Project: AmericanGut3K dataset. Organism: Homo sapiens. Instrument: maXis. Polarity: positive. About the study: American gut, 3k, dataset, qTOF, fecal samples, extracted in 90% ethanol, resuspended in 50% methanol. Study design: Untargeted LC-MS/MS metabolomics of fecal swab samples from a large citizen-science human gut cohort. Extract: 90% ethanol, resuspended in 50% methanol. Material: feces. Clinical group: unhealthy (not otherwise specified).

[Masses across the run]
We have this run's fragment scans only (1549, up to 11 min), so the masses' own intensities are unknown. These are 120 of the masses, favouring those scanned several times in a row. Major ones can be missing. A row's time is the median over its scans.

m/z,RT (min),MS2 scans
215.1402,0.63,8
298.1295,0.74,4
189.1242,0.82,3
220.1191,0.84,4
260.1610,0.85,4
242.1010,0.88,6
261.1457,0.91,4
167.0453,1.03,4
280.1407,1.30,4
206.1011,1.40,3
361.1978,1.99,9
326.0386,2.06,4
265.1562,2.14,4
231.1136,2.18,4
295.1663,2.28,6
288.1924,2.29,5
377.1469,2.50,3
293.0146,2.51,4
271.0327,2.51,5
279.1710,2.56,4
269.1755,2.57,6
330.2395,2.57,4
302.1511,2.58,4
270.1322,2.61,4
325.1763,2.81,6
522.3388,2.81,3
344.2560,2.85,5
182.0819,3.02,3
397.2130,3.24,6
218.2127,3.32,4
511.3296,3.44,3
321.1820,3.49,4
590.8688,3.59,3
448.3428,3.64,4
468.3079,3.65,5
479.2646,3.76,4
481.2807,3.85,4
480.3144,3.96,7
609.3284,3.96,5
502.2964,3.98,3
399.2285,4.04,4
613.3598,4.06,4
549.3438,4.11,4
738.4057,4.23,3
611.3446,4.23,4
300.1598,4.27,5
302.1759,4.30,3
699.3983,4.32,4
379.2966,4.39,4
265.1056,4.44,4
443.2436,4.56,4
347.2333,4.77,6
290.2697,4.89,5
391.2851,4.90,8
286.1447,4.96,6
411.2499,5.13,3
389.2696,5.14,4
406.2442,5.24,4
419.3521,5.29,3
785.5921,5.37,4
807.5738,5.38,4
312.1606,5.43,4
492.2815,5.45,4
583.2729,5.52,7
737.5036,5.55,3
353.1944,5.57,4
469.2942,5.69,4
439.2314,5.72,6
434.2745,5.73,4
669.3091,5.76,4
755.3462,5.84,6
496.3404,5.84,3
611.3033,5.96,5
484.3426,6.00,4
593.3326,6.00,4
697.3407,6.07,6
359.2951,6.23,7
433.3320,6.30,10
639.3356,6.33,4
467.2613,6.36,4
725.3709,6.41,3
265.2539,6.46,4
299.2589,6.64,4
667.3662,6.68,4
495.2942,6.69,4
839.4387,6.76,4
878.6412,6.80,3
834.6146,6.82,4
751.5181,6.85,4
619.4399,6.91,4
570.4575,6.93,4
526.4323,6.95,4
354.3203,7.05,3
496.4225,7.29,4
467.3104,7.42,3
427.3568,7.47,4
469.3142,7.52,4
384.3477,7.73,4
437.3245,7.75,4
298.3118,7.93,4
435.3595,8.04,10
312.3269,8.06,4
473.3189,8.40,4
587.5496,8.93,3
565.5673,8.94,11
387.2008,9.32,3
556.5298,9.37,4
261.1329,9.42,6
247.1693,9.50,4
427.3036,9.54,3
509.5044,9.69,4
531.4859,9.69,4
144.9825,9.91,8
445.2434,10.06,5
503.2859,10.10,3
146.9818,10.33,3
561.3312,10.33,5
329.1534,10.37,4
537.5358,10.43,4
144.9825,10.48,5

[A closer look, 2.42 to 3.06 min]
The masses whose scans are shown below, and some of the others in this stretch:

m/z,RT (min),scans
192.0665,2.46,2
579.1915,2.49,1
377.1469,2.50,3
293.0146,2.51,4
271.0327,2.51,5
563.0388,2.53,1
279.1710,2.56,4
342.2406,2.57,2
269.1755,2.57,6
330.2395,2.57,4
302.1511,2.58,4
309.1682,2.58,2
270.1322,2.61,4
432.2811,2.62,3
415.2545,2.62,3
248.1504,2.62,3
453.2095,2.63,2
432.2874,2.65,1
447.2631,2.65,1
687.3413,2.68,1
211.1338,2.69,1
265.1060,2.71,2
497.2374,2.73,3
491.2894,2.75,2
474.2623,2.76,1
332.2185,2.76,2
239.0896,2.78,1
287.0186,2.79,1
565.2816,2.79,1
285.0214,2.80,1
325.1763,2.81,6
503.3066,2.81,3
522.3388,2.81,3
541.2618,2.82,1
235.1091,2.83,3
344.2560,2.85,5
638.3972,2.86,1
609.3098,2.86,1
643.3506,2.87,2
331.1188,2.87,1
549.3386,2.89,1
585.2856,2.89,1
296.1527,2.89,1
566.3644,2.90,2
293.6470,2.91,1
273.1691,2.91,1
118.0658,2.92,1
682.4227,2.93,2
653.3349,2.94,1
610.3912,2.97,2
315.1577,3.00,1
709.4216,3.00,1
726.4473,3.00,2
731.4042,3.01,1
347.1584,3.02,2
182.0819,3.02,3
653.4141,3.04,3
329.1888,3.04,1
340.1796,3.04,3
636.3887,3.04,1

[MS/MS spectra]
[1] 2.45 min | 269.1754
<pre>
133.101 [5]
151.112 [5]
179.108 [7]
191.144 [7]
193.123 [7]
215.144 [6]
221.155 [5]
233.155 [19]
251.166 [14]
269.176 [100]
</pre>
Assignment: Ion formula C15H25O4+; adduct and structure open. This scan alone may not settle the call.

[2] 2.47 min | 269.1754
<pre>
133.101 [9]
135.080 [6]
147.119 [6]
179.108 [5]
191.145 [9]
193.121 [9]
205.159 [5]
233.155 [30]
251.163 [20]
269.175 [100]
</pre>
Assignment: Ion formula C15H25O4+; adduct and structure open. This scan alone may not settle the call.

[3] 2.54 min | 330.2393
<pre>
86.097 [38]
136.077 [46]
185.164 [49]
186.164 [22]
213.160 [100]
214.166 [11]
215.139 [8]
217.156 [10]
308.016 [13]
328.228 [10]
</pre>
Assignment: Ion formula probably C16H32N3O4+.
Annotated peaks:
- 86.097 C5H12N+
- 185.164 C10H21N2O+
- 213.160 C11H21N2O2+
- 215.139 C10H19N2O3+
Ranked candidates for C16H31N3O4 [M+H]+:
- Leu-Val-Val, CC(C)CC(N)C(=O)NC(C(=O)NC(C(=O)O)C(C)C)C(C)C: 0.21
- Val-Ile-Val, CCC(C)C(NC(=O)C(N)C(C)C)C(=O)NC(C(=O)O)C(C)C: 0.05
- Ile-Val-Val, CCC(C)C(N)C(=O)NC(C(=O)NC(C(=O)O)C(C)C)C(C)C: 0.04
- something else: 0.70

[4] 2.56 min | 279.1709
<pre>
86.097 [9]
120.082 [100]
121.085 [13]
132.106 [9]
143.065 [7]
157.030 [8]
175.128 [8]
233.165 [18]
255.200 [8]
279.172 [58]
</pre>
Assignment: Ion formula C15H23N2O3+; adduct and structure open. This scan alone may not settle the call.

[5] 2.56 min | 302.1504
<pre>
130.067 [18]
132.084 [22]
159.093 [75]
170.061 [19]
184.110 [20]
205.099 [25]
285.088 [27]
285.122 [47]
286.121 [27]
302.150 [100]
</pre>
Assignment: Ion formula probably C16H20N3O3+.

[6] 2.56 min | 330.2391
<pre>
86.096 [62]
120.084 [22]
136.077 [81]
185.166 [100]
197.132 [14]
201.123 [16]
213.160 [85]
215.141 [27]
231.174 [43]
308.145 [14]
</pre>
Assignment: Ion formula probably C16H32N3O4+.
Annotated peaks:
- 86.096 C5H12N+
- 197.132 C15H17+
- 201.123 C9H17N2O3+
- 213.160 C11H21N2O2+
- 231.174 C14H21N3+•
Ranked candidates for C16H31N3O4 [M+H]+:
- Leu-Val-Val, CC(C)CC(N)C(=O)NC(C(=O)NC(C(=O)O)C(C)C)C(C)C: 0.15
- Val-Ile-Val, CCC(C)C(NC(=O)C(N)C(C)C)C(=O)NC(C(=O)O)C(C)C: 0.06
- Ile-Val-Val, CCC(C)C(N)C(=O)NC(C(=O)NC(C(=O)O)C(C)C)C(C)C: 0.06
- Val-Leu-Val, CC(C)CC(NC(=O)C(N)C(C)C)C(=O)NC(C(=O)O)C(C)C: 0.05
- something else: 0.68

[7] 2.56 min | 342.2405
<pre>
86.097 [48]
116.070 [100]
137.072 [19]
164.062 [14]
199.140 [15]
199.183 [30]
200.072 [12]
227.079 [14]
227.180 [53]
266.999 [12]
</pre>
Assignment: Ion formula probably C17H32N3O4+. This scan alone may not settle the call.

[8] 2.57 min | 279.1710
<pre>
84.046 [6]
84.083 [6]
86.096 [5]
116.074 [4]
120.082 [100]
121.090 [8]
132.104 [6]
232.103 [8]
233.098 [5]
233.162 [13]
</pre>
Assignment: Ion formula probably C15H23N2O3+. This scan alone may not settle the call.

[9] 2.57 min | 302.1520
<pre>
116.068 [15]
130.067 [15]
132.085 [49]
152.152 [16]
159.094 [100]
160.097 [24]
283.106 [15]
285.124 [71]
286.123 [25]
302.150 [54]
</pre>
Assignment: Ion formula C16H20N3O3+; adduct and structure open. This scan alone may not settle the call.

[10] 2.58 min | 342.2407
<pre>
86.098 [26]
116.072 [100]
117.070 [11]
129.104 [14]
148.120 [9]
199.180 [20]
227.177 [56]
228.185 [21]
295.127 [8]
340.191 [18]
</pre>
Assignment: Ion formula probably C17H32N3O4+. This scan alone may not settle the call.

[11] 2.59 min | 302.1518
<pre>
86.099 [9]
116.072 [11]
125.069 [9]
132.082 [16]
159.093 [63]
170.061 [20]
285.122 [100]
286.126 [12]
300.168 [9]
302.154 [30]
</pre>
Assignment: [M+H]+ of C16H19N3O3; a weak lead is trp-pro, NC(Cc1c[nH]c2ccccc12)C(=O)N1CCCC1C(=O)O or something close to it. This scan alone may not settle the call.
Annotated peaks:
- 170.061 C11H8NO+
- 285.122 C16H17N2O3+
Ranked candidates for C16H19N3O3 [M+H]+:
- trp-pro, NC(Cc1c[nH]c2ccccc12)C(=O)N1CCCC1C(=O)O: 0.35
- NC(Cc1cc2ccccc2[nH]1)C(=O)N1CCCC1C(=O)O: 0.03
- something else: 0.62

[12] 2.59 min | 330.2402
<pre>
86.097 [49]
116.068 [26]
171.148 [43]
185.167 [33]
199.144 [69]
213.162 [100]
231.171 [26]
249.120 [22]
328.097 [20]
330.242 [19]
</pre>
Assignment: Ion formula probably C16H32N3O4+. This scan alone may not settle the call. Some main peaks are unassigned, so the spectrum may be mixed.

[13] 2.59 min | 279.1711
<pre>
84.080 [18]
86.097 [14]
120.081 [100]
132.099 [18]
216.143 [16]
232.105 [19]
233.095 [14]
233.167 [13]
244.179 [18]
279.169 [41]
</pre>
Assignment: Likely formula C15H22N2O3 ([M+H]+, ion C15H23N2O3+).

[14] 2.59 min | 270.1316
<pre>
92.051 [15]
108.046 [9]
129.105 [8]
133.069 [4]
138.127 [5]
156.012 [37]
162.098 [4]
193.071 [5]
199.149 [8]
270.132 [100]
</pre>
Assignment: Ion formula C11H21NNaO5+; adduct and structure open. This ion alone may not settle the call.

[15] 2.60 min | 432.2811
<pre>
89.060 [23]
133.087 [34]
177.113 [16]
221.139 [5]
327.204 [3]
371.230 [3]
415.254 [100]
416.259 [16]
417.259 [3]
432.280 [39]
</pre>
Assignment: [M+NH4]+ of C18H38O10, probably Nonaethylene glycol, OCCOCCOCCOCCOCCOCCOCCOCCOCCO. Likely class: Organooxygen compounds.
Annotated peaks:
- 89.060 C4H9O2+
- 133.087 C6H13O3+
- 177.113 C8H17O4+
- 221.139 C10H21O5+
- 415.254 C18H39O10+
- 432.280 C18H42NO10+ precursor
Ranked candidates for C18H38O10 [M+NH4]+:
- Nonaethylene glycol, OCCOCCOCCOCCOCCOCCOCCOCCOCCO: 0.87
- something else: 0.13

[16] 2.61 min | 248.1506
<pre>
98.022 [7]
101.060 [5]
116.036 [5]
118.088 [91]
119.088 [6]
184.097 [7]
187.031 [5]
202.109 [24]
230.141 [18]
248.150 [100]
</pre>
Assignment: Ion formula probably C11H22NO5+. This scan alone may not settle the call.

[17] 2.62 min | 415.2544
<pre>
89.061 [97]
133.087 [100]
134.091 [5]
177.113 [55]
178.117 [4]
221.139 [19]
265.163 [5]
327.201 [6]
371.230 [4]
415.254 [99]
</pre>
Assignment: Comes out with scan 15, and the two masses fit one molecule, C18H38O10, as [M+NH4]+ there and [M+H]+ here. C18H38O10, seen as [M+H]+. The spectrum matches Nonaethylene glycol, OCCOCCOCCOCCOCCOCCOCCOCCOCCO (MSI level 2).
Annotated peaks:
- 133.087 C6H13O3+
- 221.139 C10H21O5+
- 265.163 C12H25O6+
- 327.201 C14H31O8+
- 415.254 C18H39O10+ precursor

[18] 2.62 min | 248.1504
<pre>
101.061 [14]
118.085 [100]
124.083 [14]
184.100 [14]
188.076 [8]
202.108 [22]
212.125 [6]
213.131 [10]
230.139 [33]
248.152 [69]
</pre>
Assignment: Precursor loses H2O to 230.139, C2H6O to 202.108. Tentative formulas, best first: C11H22NO5+, score 0.69. If right, neutral C11H21NO5, [M+H]+. If C11H22NO5+: fragments: 230.139 C11H20NO4+, 202.108 C9H16NO4+, 118.085 C5H12NO2+.

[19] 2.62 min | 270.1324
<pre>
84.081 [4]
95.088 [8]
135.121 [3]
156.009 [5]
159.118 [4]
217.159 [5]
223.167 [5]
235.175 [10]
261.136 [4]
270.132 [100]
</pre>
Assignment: Ion formula probably C11H21NNaO5+. This ion alone may not settle the call.

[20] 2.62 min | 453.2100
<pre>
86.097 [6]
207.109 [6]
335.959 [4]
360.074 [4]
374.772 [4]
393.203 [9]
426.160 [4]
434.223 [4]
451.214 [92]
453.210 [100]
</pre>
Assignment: Comes out with scan 15, and the two masses fit one molecule, C18H38O10, as [M+NH4]+ there and [M+K]+ here. That would make the ion C18H38KO10+.

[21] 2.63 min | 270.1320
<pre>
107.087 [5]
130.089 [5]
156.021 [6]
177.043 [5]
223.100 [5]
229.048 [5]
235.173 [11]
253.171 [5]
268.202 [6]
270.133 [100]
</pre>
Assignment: Unknown.

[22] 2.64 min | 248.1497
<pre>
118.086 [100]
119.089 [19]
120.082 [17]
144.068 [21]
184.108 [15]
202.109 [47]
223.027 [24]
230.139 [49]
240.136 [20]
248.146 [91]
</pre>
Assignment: Precursor loses H2O to 230.139, C2H6O to 202.109. Low-mass fragments fit 118.086 C5H12NO2+.

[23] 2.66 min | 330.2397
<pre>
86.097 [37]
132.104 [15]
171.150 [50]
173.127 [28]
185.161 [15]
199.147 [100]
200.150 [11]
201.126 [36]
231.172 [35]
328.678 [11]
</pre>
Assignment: Ion formula probably C16H32N3O4+. This scan alone may not settle the call.
Annotated peaks:
- 171.150 C9H19N2O+
- 199.147 C15H19+
- 201.126 C14H17O+
- 231.172 C14H21N3+•

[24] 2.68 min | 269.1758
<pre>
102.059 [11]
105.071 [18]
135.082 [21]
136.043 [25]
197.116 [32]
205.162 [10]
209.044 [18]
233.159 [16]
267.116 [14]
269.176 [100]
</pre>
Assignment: Ion formula C15H25O4+; adduct and structure open. This scan alone may not settle the call.

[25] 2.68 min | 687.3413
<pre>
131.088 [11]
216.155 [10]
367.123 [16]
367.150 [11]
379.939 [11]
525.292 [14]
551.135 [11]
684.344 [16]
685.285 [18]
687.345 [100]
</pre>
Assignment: Ion formula probably C28H56NaO17+. This scan alone may not settle the call.

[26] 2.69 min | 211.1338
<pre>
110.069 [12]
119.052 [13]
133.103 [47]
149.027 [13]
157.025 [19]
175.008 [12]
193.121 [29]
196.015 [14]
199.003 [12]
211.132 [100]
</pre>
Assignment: Likely formula C12H18O3 ([M+H]+, ion C12H19O3+). Some main peaks are unassigned, so the spectrum may be mixed.

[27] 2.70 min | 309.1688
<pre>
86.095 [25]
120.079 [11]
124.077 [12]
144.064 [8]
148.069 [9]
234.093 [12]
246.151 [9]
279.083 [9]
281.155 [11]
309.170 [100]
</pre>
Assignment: Low-mass fragments fit 86.095 C5H12N+. Often a marker: 86.095 (leucine or isoleucine immonium); isomers are possible.

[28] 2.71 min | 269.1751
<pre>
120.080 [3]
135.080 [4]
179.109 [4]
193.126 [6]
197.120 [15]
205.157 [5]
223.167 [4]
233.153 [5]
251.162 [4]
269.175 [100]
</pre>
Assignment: Precursor loses 2 H2O to 233.153. Low-mass fragments fit 120.080 C8H10N+. Often a marker: 120.080 (phenylalanine immonium); isomers are possible.

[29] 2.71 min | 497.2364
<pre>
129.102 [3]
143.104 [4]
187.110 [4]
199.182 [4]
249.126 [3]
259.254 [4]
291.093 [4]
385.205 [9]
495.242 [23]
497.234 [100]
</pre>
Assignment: Low-mass fragments fit 129.102 C6H13N2O+.

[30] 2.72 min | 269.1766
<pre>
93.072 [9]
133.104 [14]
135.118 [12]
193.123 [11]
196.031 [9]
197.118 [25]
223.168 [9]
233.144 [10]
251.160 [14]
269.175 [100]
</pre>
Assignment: No annotation.

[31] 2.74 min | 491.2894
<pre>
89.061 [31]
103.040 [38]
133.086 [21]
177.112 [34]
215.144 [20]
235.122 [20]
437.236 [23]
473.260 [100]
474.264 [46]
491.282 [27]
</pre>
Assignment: Ion formula probably C28H44O5P+. The call may need more than this one scan.

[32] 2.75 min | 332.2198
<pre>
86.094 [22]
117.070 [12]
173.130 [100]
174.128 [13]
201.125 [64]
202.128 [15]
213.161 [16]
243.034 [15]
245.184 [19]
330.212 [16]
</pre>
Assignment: Ion formula probably C15H30N3O5+. This scan alone may not settle the call.

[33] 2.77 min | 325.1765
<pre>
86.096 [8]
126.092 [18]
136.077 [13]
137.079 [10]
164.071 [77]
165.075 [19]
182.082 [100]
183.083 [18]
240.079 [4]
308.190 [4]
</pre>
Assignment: Ion formula C16H25N2O5+; adduct and structure open. This scan alone may not settle the call.

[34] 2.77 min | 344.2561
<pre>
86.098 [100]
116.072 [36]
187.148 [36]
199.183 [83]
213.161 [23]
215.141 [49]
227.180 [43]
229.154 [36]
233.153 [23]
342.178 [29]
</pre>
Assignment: No confident match or formula.

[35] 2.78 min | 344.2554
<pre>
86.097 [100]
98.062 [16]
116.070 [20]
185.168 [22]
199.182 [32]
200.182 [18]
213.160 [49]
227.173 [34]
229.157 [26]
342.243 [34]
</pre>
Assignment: Low-mass fragments fit 116.070 C5H10NO2+.

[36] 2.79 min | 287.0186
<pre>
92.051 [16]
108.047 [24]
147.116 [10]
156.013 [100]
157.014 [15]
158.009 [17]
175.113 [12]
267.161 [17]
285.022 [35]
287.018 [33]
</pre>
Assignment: Unassigned.

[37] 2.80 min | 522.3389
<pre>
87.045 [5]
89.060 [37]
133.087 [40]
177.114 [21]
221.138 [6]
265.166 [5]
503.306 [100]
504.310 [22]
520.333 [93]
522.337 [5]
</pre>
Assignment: Low-mass fragments fit 133.087 C6H13O3+, 89.060 C4H9O2+. Often a marker: 133.087 (polyethylene glycol unit), 89.060 (polyethylene glycol unit); isomers are possible.

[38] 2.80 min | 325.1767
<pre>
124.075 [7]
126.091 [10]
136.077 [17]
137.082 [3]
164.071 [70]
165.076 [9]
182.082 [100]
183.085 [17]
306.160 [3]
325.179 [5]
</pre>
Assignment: Ion formula probably C16H25N2O5+. This scan alone may not settle the call.

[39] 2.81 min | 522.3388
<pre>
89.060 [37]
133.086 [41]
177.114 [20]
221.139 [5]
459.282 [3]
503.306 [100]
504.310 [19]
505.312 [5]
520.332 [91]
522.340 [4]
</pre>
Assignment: Low-mass fragments fit 133.086 C6H13O3+, 89.060 C4H9O2+. Often a marker: 133.086 (polyethylene glycol unit), 89.060 (polyethylene glycol unit); isomers are possible.

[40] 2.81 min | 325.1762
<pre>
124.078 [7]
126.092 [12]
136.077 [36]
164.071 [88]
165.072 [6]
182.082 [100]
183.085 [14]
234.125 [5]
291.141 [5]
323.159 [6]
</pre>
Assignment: Ion formula C16H25N2O5+; adduct and structure open. This scan alone may not settle the call.
Annotated peaks:
- 126.092 C7H12NO+
- 164.071 C9H10NO2+
- 182.082 C9H12NO3+

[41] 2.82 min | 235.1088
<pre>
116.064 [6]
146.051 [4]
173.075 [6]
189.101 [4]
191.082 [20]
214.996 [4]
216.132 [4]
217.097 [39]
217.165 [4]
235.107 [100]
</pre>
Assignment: Likely formula C12H14N2O3 ([M+H]+, ion C12H15N2O3+). This scan alone may not settle the call.
Annotated peaks:
- 189.101 C11H13N2O+
- 191.082 C10H11N2O2+
- 217.097 C12H13N2O2+
- 235.107 C12H15N2O3+ precursor
Ranked candidates for C12H14N2O3 [M+H]+:
- 4-(2-hydroxyethyl)-6,7-dimethyl-1H-quinoxaline-2,3-dione, Cc1cc2[nH]c(=O)c(=O)n(CCO)c2cc1C: 0.49
- something else: 0.51

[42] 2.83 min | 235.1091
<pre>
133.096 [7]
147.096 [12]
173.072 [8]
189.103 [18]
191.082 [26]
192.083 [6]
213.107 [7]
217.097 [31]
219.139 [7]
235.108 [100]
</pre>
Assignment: Tentatively 4-(2-hydroxyethyl)-6,7-dimethyl-1H-quinoxaline-2,3-dione, Cc1cc2[nH]c(=O)c(=O)n(CCO)c2cc1C (C12H14N2O3, [M+H]+). This scan alone may not settle the call.
Annotated peaks:
- 189.103 C11H13N2O+
- 191.082 C10H11N2O2+
- 217.097 C12H13N2O2+
- 235.108 C12H15N2O3+ precursor
Ranked candidates for C12H14N2O3 [M+H]+:
- 4-(2-hydroxyethyl)-6,7-dimethyl-1H-quinoxaline-2,3-dione, Cc1cc2[nH]c(=O)c(=O)n(CCO)c2cc1C: 0.51
- something else: 0.49

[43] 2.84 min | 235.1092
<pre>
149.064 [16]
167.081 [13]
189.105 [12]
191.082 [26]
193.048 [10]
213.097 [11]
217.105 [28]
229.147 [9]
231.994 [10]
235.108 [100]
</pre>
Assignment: Ion formula probably C12H15N2O3+. This scan alone may not settle the call.

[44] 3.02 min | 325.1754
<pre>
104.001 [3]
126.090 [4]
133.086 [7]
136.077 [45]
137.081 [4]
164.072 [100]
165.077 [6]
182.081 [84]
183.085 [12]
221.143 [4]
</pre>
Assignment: Ion formula probably C16H25N2O5+. This scan alone may not settle the call.

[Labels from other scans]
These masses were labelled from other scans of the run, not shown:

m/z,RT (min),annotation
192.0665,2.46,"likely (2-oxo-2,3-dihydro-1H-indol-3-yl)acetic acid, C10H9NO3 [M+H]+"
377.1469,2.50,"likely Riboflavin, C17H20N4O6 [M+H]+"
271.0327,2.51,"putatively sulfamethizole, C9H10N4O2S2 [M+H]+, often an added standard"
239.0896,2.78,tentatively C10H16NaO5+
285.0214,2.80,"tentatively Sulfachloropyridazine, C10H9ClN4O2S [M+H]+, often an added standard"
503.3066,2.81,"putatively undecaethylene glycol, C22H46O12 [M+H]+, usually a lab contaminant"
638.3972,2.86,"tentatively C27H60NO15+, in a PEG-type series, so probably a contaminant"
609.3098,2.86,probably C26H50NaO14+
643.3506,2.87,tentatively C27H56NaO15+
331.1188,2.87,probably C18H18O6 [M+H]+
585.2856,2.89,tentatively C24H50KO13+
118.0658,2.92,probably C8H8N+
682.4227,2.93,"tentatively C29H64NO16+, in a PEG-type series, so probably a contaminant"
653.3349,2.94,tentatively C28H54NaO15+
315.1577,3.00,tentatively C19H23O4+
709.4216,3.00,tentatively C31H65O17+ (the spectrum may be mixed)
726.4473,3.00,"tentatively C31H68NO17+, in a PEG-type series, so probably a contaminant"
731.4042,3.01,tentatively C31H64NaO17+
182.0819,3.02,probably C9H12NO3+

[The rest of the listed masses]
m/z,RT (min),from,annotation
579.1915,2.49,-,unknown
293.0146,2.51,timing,"probably [M+Na]+ of the molecule that gives 271.0327 (putatively sulfamethizole), often an added standard"
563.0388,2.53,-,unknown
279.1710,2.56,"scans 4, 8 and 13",probably C15H22N2O3 [M+H]+
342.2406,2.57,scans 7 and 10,tentatively C17H32N3O4+
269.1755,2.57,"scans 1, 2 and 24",probably C15H25O4+
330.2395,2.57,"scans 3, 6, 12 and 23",tentatively C16H32N3O4+
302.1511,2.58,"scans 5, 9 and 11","tentatively trp-pro or an isomer, C16H19N3O3 [M+H]+"
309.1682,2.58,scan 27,unknown
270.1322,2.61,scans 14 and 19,probably C11H21NNaO5+
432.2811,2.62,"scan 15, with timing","probably [M+NH4]+ of the molecule that gives 415.2545 (putatively Nonaethylene glycol), usually a lab contaminant"
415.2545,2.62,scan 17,"putatively Nonaethylene glycol, C18H38O10 [M+H]+, usually a lab contaminant"
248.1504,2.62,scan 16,tentatively C11H22NO5+
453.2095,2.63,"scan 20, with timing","probably [M+K]+ of the molecule that gives 415.2545 (putatively Nonaethylene glycol), usually a lab contaminant"
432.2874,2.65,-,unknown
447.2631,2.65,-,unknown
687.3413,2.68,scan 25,tentatively C28H56NaO17+
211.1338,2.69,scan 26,probably C12H18O3 [M+H]+ (the spectrum may be mixed)
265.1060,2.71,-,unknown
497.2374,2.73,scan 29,unknown
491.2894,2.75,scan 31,tentatively C28H44O5P+
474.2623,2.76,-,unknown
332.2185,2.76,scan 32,tentatively C15H30N3O5+
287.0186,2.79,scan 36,unknown
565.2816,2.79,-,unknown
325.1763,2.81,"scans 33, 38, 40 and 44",probably C16H25N2O5+
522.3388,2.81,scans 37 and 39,unknown
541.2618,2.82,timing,"probably [M+K]+ of the molecule that gives 503.3066 (putatively undecaethylene glycol), usually a lab contaminant"
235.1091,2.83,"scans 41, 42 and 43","tentatively 4-(2-hydroxyethyl)-6,7-dimethyl-1H-quinoxaline-2,3-dione, C12H14N2O3 [M+H]+"
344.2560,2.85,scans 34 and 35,unknown
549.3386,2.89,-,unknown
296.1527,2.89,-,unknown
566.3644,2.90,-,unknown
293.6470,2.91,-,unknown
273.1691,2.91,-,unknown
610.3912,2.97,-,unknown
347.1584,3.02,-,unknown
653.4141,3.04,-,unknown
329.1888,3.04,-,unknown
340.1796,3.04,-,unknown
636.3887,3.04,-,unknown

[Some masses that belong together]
- At 2.51 min, 2 masses probably come from one molecule, putatively sulfamethizole (C9H10N4O2S2), often an added standard: 271.0327 [M+H]+ and 293.0146 [M+Na]+.
- At 2.62 min, 3 masses probably come from one molecule, putatively Nonaethylene glycol (C18H38O10), usually a lab contaminant: 415.2545 [M+H]+, 432.2811 [M+NH4]+ and 453.2095 [M+K]+.
- At 2.81 min, 2 masses probably come from one molecule, putatively undecaethylene glycol (C22H46O12), usually a lab contaminant: 503.3066 [M+H]+ and 541.2618 [M+K]+.